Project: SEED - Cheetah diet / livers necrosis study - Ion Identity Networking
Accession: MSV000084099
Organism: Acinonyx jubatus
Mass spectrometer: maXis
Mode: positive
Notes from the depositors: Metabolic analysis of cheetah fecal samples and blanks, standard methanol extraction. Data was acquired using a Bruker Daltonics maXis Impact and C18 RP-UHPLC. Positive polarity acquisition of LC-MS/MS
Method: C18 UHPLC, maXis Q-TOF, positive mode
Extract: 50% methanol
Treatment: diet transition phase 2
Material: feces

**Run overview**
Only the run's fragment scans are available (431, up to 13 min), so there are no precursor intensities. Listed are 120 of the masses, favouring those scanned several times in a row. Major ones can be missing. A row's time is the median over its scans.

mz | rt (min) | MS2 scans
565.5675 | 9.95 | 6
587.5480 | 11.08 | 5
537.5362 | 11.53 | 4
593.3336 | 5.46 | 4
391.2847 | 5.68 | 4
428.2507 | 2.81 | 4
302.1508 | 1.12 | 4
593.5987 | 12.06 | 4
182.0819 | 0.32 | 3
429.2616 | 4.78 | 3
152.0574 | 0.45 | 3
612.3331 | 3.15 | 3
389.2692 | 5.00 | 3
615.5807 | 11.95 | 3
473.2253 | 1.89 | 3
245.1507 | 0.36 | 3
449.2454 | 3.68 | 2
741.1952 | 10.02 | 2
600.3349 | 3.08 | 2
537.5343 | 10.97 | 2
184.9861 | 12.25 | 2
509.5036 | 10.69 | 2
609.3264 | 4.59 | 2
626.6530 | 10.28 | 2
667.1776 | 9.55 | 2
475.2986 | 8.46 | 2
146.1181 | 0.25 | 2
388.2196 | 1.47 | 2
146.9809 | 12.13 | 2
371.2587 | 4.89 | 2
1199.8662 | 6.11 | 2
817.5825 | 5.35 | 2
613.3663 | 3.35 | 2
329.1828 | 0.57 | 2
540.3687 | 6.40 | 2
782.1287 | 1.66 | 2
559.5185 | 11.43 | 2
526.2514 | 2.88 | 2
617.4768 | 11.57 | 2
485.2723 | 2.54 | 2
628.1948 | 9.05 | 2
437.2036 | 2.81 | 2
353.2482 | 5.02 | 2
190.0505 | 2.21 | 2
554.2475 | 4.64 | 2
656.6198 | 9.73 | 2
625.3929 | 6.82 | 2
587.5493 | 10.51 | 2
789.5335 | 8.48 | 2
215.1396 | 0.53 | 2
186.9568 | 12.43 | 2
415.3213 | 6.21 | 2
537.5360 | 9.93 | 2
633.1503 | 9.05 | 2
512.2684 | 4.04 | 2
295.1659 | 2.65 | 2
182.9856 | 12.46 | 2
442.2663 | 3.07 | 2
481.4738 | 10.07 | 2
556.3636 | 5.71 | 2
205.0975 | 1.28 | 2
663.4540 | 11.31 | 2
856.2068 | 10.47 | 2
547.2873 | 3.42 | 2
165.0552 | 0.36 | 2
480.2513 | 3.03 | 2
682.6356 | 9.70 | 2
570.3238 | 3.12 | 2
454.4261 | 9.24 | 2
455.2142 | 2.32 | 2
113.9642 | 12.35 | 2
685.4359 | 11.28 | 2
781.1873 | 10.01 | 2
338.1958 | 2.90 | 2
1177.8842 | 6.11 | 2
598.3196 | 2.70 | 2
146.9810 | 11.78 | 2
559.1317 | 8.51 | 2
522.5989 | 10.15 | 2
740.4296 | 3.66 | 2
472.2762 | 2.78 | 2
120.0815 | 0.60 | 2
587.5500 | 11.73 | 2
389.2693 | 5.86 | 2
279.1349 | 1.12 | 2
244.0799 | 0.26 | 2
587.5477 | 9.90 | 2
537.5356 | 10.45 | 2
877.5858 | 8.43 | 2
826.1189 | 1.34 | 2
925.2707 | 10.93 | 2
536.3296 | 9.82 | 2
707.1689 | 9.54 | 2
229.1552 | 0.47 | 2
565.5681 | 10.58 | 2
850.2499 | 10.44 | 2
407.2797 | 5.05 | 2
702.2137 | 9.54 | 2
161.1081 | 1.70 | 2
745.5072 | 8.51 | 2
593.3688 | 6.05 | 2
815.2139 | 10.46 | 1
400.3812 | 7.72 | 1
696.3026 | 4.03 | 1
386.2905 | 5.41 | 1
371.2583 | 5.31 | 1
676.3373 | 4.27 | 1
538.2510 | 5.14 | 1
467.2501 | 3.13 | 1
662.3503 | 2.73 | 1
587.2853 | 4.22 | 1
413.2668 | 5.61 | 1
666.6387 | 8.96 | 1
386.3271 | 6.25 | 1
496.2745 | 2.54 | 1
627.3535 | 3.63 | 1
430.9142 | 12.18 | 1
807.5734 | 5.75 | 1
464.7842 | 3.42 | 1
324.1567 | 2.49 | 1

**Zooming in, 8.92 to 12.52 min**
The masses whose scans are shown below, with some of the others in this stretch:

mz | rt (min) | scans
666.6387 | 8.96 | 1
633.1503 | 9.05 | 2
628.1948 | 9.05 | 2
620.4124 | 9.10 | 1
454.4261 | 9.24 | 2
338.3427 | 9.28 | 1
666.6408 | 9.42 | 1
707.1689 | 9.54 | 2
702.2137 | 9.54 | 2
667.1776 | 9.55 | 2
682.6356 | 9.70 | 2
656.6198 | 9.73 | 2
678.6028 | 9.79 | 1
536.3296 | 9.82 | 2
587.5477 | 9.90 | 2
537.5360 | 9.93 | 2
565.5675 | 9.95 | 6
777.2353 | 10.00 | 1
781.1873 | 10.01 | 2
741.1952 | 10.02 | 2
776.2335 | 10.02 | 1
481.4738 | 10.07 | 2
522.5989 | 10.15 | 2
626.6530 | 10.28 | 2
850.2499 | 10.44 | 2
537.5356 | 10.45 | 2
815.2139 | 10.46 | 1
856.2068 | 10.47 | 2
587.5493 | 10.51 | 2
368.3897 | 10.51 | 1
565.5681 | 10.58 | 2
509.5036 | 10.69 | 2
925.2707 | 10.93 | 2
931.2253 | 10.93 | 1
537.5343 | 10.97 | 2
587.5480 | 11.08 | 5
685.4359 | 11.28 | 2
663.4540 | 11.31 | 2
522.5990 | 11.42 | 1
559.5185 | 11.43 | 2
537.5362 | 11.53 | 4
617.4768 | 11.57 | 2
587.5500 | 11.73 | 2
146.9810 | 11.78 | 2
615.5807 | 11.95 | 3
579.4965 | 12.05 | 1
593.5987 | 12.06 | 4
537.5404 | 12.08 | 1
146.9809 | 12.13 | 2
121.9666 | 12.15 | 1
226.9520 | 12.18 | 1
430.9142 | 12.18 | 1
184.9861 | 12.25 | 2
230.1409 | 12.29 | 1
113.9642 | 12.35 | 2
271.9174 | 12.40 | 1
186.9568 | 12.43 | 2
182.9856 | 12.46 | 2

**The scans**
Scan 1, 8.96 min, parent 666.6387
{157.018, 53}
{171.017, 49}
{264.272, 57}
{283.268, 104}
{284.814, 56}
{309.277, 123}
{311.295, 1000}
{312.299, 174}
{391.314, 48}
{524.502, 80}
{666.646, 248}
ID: Ranked ion formulas (unconfirmed): C42H84NO4+ 0.18.

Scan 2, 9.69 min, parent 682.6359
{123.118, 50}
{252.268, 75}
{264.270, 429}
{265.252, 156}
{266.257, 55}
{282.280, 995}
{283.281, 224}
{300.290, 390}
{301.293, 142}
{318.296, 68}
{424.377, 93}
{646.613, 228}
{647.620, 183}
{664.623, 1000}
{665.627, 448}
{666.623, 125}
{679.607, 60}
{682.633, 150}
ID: Tentatively the lipid Cer 42:1;O4 (C42H83NO5, [M+H]+).
Peaks:
- 682.633: C42H84NO5+ precursor
- 664.623: C42H82NO4+ loss of H2O
- 646.613: C42H80NO3+ loss of 2 H2O
- 300.290: C18H38NO2+
- 282.280: C18H36NO+
- 264.270: C18H34N+
- 252.268: C17H34N+
- 123.118: C9H15+

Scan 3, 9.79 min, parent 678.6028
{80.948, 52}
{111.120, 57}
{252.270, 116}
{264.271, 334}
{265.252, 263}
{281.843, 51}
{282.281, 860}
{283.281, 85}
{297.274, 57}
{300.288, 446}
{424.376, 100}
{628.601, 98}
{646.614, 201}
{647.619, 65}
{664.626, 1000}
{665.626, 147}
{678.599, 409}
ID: The ion is C40H81NNaO5+. Another ion of the same compound would help confirm this.

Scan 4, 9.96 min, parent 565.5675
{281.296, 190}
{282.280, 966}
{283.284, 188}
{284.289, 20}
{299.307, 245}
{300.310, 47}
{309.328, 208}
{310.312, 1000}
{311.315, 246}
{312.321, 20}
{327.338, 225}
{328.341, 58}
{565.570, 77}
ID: [M+H]+ of C36H72N2O2; probably N-[2-(hexadecanoylamino)ethyl]octadecanamide, CCCCCCCCCCCCCCCCCC(=O)NCCNC(=O)CCCCCCCCCCCCCCC or a near isomer. Class: Fatty Acyls.
Peaks:
- 565.570: C36H73N2O2+ precursor
- 327.338: C20H43N2O+
- 310.312: C20H40NO+
- 309.328: C20H41N2+
- 299.307: C18H39N2O+
- 282.280: C18H36NO+
- 281.296: C18H37N2+

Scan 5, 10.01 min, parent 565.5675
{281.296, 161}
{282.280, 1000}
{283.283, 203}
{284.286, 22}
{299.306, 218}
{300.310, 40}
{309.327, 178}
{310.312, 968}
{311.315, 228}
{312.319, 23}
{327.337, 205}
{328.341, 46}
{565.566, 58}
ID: [M+H]+ of C36H72N2O2; probably N-[2-(hexadecanoylamino)ethyl]octadecanamide, CCCCCCCCCCCCCCCCCC(=O)NCCNC(=O)CCCCCCCCCCCCCCC or a near isomer. Class: Fatty Acyls.
Peaks:
- 565.566: C36H73N2O2+ precursor
- 327.337: C20H43N2O+
- 310.312: C20H40NO+
- 309.327: C20H41N2+
- 299.306: C18H39N2O+
- 282.280: C18H36NO+
- 281.296: C18H37N2+

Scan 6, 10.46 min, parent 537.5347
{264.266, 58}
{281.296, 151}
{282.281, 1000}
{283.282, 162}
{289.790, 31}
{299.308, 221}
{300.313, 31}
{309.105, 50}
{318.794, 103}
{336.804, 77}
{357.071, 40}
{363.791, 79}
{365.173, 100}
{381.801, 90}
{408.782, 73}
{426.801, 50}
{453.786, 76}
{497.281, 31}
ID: [M+H]+ of C34H68N2O2; a weak lead is N-[2-(hexadecanoylamino)ethyl]hexadecanamide, CCCCCCCCCCCCCCCC(=O)NCCNC(=O)CCCCCCCCCCCCCCC or something close to it. Class: Fatty Acyls.
Peaks:
- 299.308: C18H39N2O+
- 282.281: C18H36NO+
- 281.296: C18H37N2+

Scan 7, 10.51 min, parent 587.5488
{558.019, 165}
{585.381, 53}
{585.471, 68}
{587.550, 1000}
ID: The ion is C36H72N2NaO2+. Another ion of the same compound would help confirm this.

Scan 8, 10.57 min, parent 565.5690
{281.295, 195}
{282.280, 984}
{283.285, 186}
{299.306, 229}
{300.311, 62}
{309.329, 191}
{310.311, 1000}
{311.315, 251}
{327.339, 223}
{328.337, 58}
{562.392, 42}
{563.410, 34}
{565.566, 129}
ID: [M+H]+ of C36H72N2O2; probably N-[2-(hexadecanoylamino)ethyl]octadecanamide, CCCCCCCCCCCCCCCCCC(=O)NCCNC(=O)CCCCCCCCCCCCCCC or a near isomer. Class: Fatty Acyls.
Peaks:
- 565.566: C36H73N2O2+ precursor
- 327.339: C20H43N2O+
- 310.311: C20H40NO+
- 309.329: C20H41N2+
- 299.306: C18H39N2O+
- 282.280: C18H36NO+
- 281.295: C18H37N2+

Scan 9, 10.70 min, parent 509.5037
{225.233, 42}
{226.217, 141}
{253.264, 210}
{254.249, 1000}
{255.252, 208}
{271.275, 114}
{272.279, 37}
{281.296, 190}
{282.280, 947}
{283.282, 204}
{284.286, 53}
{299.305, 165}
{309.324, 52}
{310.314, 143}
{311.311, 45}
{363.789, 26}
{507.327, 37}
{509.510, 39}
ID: [M+H]+ of C32H64N2O2; a weak lead is N-[2-(tetradecanoylamino)ethyl]hexadecanamide, CCCCCCCCCCCCCCCC(=O)NCCNC(=O)CCCCCCCCCCCCC or something close to it. Class: Fatty Acyls.
Peaks:
- 509.510: C32H65N2O2+ precursor
- 299.305: C18H39N2O+
- 282.280: C18H36NO+
- 281.296: C18H37N2+
- 271.275: C16H35N2O+
- 254.249: C16H32NO+
- 253.264: C16H33N2+
- 226.217: C14H28NO+
- 225.233: C14H29N2+

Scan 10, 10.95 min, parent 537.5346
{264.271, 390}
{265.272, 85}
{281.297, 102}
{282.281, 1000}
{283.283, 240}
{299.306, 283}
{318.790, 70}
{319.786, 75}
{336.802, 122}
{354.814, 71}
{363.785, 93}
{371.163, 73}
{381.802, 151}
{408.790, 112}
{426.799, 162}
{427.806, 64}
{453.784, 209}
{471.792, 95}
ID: [M+H]+ of C34H68N2O2; a weak lead is N-[2-(hexadecanoylamino)ethyl]hexadecanamide, CCCCCCCCCCCCCCCC(=O)NCCNC(=O)CCCCCCCCCCCCCCC or something close to it. Class: Fatty Acyls.
Peaks:
- 299.306: C18H39N2O+
- 282.281: C18H36NO+
- 281.297: C18H37N2+
- 264.271: C18H34N+

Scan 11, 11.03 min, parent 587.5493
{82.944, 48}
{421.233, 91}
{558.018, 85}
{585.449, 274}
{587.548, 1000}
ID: The ion is C36H72N2NaO2+. Another ion of the same compound would help confirm this.

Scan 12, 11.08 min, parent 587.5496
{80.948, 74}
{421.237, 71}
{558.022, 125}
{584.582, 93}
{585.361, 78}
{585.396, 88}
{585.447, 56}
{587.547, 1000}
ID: Likely inorganic or metal-containing ion. This scan alone may not settle the call.

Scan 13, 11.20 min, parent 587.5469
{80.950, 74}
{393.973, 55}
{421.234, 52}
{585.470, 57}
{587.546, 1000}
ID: Likely inorganic or metal-containing ion. This scan alone may not settle the call.

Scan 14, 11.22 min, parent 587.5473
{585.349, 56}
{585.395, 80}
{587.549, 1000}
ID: Likely inorganic or metal-containing ion. This scan alone may not settle the call.

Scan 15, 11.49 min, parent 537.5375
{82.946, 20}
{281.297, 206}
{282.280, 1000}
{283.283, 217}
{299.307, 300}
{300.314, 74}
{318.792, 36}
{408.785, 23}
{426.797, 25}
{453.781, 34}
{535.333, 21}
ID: [M+H]+ of C34H68N2O2; a weak lead is N-[2-(hexadecanoylamino)ethyl]hexadecanamide, CCCCCCCCCCCCCCCC(=O)NCCNC(=O)CCCCCCCCCCCCCCC or something close to it. Class: Fatty Acyls.
Peaks:
- 299.307: C18H39N2O+
- 282.280: C18H36NO+
- 281.297: C18H37N2+

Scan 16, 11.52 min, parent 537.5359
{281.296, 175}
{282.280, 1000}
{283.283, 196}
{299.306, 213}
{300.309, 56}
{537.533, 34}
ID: [M+H]+ of C34H68N2O2; a weak lead is N-[2-(hexadecanoylamino)ethyl]hexadecanamide, CCCCCCCCCCCCCCCC(=O)NCCNC(=O)CCCCCCCCCCCCCCC or something close to it. Class: Fatty Acyls.
Peaks:
- 537.533: C34H69N2O2+ precursor
- 299.306: C18H39N2O+
- 282.280: C18H36NO+
- 281.296: C18H37N2+

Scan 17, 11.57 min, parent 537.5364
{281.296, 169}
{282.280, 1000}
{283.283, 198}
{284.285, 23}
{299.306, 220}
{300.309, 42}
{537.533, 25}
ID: [M+H]+ of C34H68N2O2; a weak lead is N-[2-(hexadecanoylamino)ethyl]hexadecanamide, CCCCCCCCCCCCCCCC(=O)NCCNC(=O)CCCCCCCCCCCCCCC or something close to it. Class: Fatty Acyls.
Peaks:
- 537.533: C34H69N2O2+ precursor
- 299.306: C18H39N2O+
- 282.280: C18H36NO+
- 281.296: C18H37N2+

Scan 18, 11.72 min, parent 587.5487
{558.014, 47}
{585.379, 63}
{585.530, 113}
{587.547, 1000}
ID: Likely inorganic or metal-containing ion. This scan alone may not settle the call.

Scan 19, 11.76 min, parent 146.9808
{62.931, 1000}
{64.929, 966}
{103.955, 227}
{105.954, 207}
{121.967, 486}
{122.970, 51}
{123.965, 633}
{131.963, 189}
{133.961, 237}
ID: Likely inorganic or metal-containing ion.

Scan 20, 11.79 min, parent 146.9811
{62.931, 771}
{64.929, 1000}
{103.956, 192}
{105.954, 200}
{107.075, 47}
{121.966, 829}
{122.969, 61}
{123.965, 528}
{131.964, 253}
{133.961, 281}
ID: Likely inorganic or metal-containing ion.

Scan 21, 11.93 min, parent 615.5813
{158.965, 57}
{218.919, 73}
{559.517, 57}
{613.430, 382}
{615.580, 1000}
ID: Likely inorganic or metal-containing ion. This scan alone may not settle the call.

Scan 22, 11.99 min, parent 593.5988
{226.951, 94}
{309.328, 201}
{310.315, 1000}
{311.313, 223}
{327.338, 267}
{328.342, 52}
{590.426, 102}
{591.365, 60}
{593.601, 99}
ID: Ion formula probably C38H77N2O2+. The call may need more than this one scan. Some main peaks are unassigned, so the spectrum may be mixed.

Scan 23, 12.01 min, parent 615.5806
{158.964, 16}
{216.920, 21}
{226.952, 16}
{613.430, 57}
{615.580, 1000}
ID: The ion is C38H76N2NaO2+. Another ion of the same compound would help confirm this.

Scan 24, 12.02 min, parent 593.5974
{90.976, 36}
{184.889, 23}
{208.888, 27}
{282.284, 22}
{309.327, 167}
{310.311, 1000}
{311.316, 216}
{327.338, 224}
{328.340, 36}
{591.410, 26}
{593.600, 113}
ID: [M+H]+ of C38H76N2O2; probably CCCCCCCCCCCCCCCCCC(=O)NCCNC(=O)CCCCCCCCCCCCCCCCC or a near isomer. Class: Fatty Acyls.
Peaks:
- 593.600: C38H77N2O2+ precursor
- 327.338: C20H43N2O+
- 310.311: C20H40NO+
- 309.327: C20H41N2+

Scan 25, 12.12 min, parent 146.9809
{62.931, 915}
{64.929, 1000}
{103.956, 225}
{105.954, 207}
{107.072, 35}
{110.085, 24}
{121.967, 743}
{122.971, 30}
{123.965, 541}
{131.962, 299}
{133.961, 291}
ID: Likely inorganic or metal-containing ion.

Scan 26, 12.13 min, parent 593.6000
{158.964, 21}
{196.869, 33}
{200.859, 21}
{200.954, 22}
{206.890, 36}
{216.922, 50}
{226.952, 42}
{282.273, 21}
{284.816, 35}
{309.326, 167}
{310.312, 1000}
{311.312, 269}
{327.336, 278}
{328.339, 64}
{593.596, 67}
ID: Ranked ion formulas (unconfirmed): C38H77N2O2+ 0.18.

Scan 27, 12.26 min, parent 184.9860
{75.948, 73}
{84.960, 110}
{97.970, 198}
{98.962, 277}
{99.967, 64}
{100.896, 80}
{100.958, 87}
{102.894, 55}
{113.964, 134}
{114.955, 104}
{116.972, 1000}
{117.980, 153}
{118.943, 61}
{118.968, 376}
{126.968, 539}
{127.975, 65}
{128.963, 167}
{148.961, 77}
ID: Likely inorganic or metal-containing ion.

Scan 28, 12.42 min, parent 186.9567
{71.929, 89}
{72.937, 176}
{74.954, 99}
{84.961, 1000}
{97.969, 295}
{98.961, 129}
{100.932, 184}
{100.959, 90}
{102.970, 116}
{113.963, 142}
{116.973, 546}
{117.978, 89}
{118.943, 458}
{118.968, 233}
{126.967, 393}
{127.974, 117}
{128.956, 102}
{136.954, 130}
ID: Likely inorganic or metal-containing ion.

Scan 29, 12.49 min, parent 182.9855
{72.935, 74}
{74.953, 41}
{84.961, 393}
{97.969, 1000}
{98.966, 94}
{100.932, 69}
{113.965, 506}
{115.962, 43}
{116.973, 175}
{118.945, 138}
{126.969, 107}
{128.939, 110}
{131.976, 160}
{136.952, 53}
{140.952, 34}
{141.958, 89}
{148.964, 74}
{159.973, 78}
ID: Likely inorganic or metal-containing ion.

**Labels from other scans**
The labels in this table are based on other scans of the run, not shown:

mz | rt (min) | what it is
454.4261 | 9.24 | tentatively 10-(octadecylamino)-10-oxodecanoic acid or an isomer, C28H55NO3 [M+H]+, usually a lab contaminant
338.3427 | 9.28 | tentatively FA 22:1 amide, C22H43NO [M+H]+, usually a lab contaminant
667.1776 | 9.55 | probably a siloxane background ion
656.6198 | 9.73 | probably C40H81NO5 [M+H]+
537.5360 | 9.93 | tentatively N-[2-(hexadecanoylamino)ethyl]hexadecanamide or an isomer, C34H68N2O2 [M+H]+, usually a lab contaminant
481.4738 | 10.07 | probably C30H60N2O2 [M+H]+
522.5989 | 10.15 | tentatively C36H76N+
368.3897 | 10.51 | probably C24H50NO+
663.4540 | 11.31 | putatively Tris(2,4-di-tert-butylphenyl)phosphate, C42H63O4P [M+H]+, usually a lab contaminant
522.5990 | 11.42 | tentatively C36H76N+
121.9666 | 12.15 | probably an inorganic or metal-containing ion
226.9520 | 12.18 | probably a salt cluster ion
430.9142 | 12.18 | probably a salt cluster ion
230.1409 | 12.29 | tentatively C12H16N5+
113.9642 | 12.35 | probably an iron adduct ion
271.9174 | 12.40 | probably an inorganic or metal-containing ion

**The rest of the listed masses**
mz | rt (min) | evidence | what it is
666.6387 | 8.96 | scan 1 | unassigned
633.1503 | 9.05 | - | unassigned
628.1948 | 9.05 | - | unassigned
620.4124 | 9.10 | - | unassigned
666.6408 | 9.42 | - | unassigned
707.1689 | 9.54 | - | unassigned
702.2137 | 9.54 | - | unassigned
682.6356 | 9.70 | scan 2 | tentatively Cer 42:1;O4, C42H83NO5 [M+H]+
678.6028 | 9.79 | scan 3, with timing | probably [M+Na]+ of the molecule that gives 656.6198 (C40H81NO5)
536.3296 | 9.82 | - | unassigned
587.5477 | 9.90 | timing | probably [M+Na]+ of the molecule that gives 565.5675 (likely N-[2-(hexadecanoylamino)ethyl]octadecanamide or an isomer), usually a lab contaminant
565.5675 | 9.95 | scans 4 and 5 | likely N-[2-(hexadecanoylamino)ethyl]octadecanamide or an isomer, C36H72N2O2 [M+H]+, usually a lab contaminant
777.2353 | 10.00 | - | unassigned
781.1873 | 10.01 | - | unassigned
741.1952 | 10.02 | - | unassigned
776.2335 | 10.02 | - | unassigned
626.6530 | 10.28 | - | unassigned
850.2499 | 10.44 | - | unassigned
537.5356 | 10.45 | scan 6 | tentatively N-[2-(hexadecanoylamino)ethyl]hexadecanamide or an isomer, C34H68N2O2 [M+H]+, usually a lab contaminant
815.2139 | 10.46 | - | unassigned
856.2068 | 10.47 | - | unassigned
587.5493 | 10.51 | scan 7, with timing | probably [M+Na]+ of the molecule that gives 565.5681 (likely N-[2-(hexadecanoylamino)ethyl]octadecanamide or an isomer), usually a lab contaminant
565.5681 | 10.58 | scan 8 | likely N-[2-(hexadecanoylamino)ethyl]octadecanamide or an isomer, C36H72N2O2 [M+H]+, usually a lab contaminant
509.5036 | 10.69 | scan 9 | tentatively N-[2-(tetradecanoylamino)ethyl]hexadecanamide or an isomer, C32H64N2O2 [M+H]+, usually a lab contaminant
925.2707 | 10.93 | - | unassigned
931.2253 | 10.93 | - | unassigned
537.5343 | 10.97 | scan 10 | tentatively N-[2-(hexadecanoylamino)ethyl]hexadecanamide or an isomer, C34H68N2O2 [M+H]+, usually a lab contaminant
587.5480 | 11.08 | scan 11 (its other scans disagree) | probably C36H72N2NaO2+
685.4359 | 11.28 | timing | probably [M+Na]+ of the molecule that gives 663.4540 (putatively Tris(2,4-di-tert-butylphenyl)phosphate), usually a lab contaminant
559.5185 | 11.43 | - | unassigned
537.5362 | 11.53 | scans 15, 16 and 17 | tentatively N-[2-(hexadecanoylamino)ethyl]hexadecanamide or an isomer, C34H68N2O2 [M+H]+, usually a lab contaminant
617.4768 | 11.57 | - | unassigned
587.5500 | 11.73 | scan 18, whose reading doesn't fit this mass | unassigned
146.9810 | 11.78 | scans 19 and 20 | probably an inorganic or metal-containing ion
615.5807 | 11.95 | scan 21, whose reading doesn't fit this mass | unassigned
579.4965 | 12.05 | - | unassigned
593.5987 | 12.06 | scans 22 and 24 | likely CCCCCCCCCCCCCCCCCC(=O)NCCNC(=O)CCCCCCCCCCCCCCCCC or an isomer, C38H76N2O2 [M+H]+, usually a lab contaminant
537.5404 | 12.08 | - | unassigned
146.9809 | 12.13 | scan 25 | probably an inorganic or metal-containing ion
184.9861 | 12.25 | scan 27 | probably an inorganic or metal-containing ion
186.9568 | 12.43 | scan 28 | probably an inorganic or metal-containing ion
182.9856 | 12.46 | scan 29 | probably an inorganic or metal-containing ion

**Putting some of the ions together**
- At 9.73 min, 2 masses probably come from one molecule, C40H81NO5: 656.6198 [M+H]+ and 678.6028 [M+Na]+.
- At 9.95 min, 2 masses probably come from one molecule, likely N-[2-(hexadecanoylamino)ethyl]octadecanamide or an isomer (C36H72N2O2), usually a lab contaminant: 565.5675 [M+H]+ and 587.5477 [M+Na]+.
- At 10.58 min, 2 masses probably come from one molecule, likely N-[2-(hexadecanoylamino)ethyl]octadecanamide or an isomer (C36H72N2O2), usually a lab contaminant: 565.5681 [M+H]+ and 587.5493 [M+Na]+.
- At 11.31 min, 2 masses probably come from one molecule, putatively Tris(2,4-di-tert-butylphenyl)phosphate (C42H63O4P), usually a lab contaminant: 663.4540 [M+H]+ and 685.4359 [M+Na]+.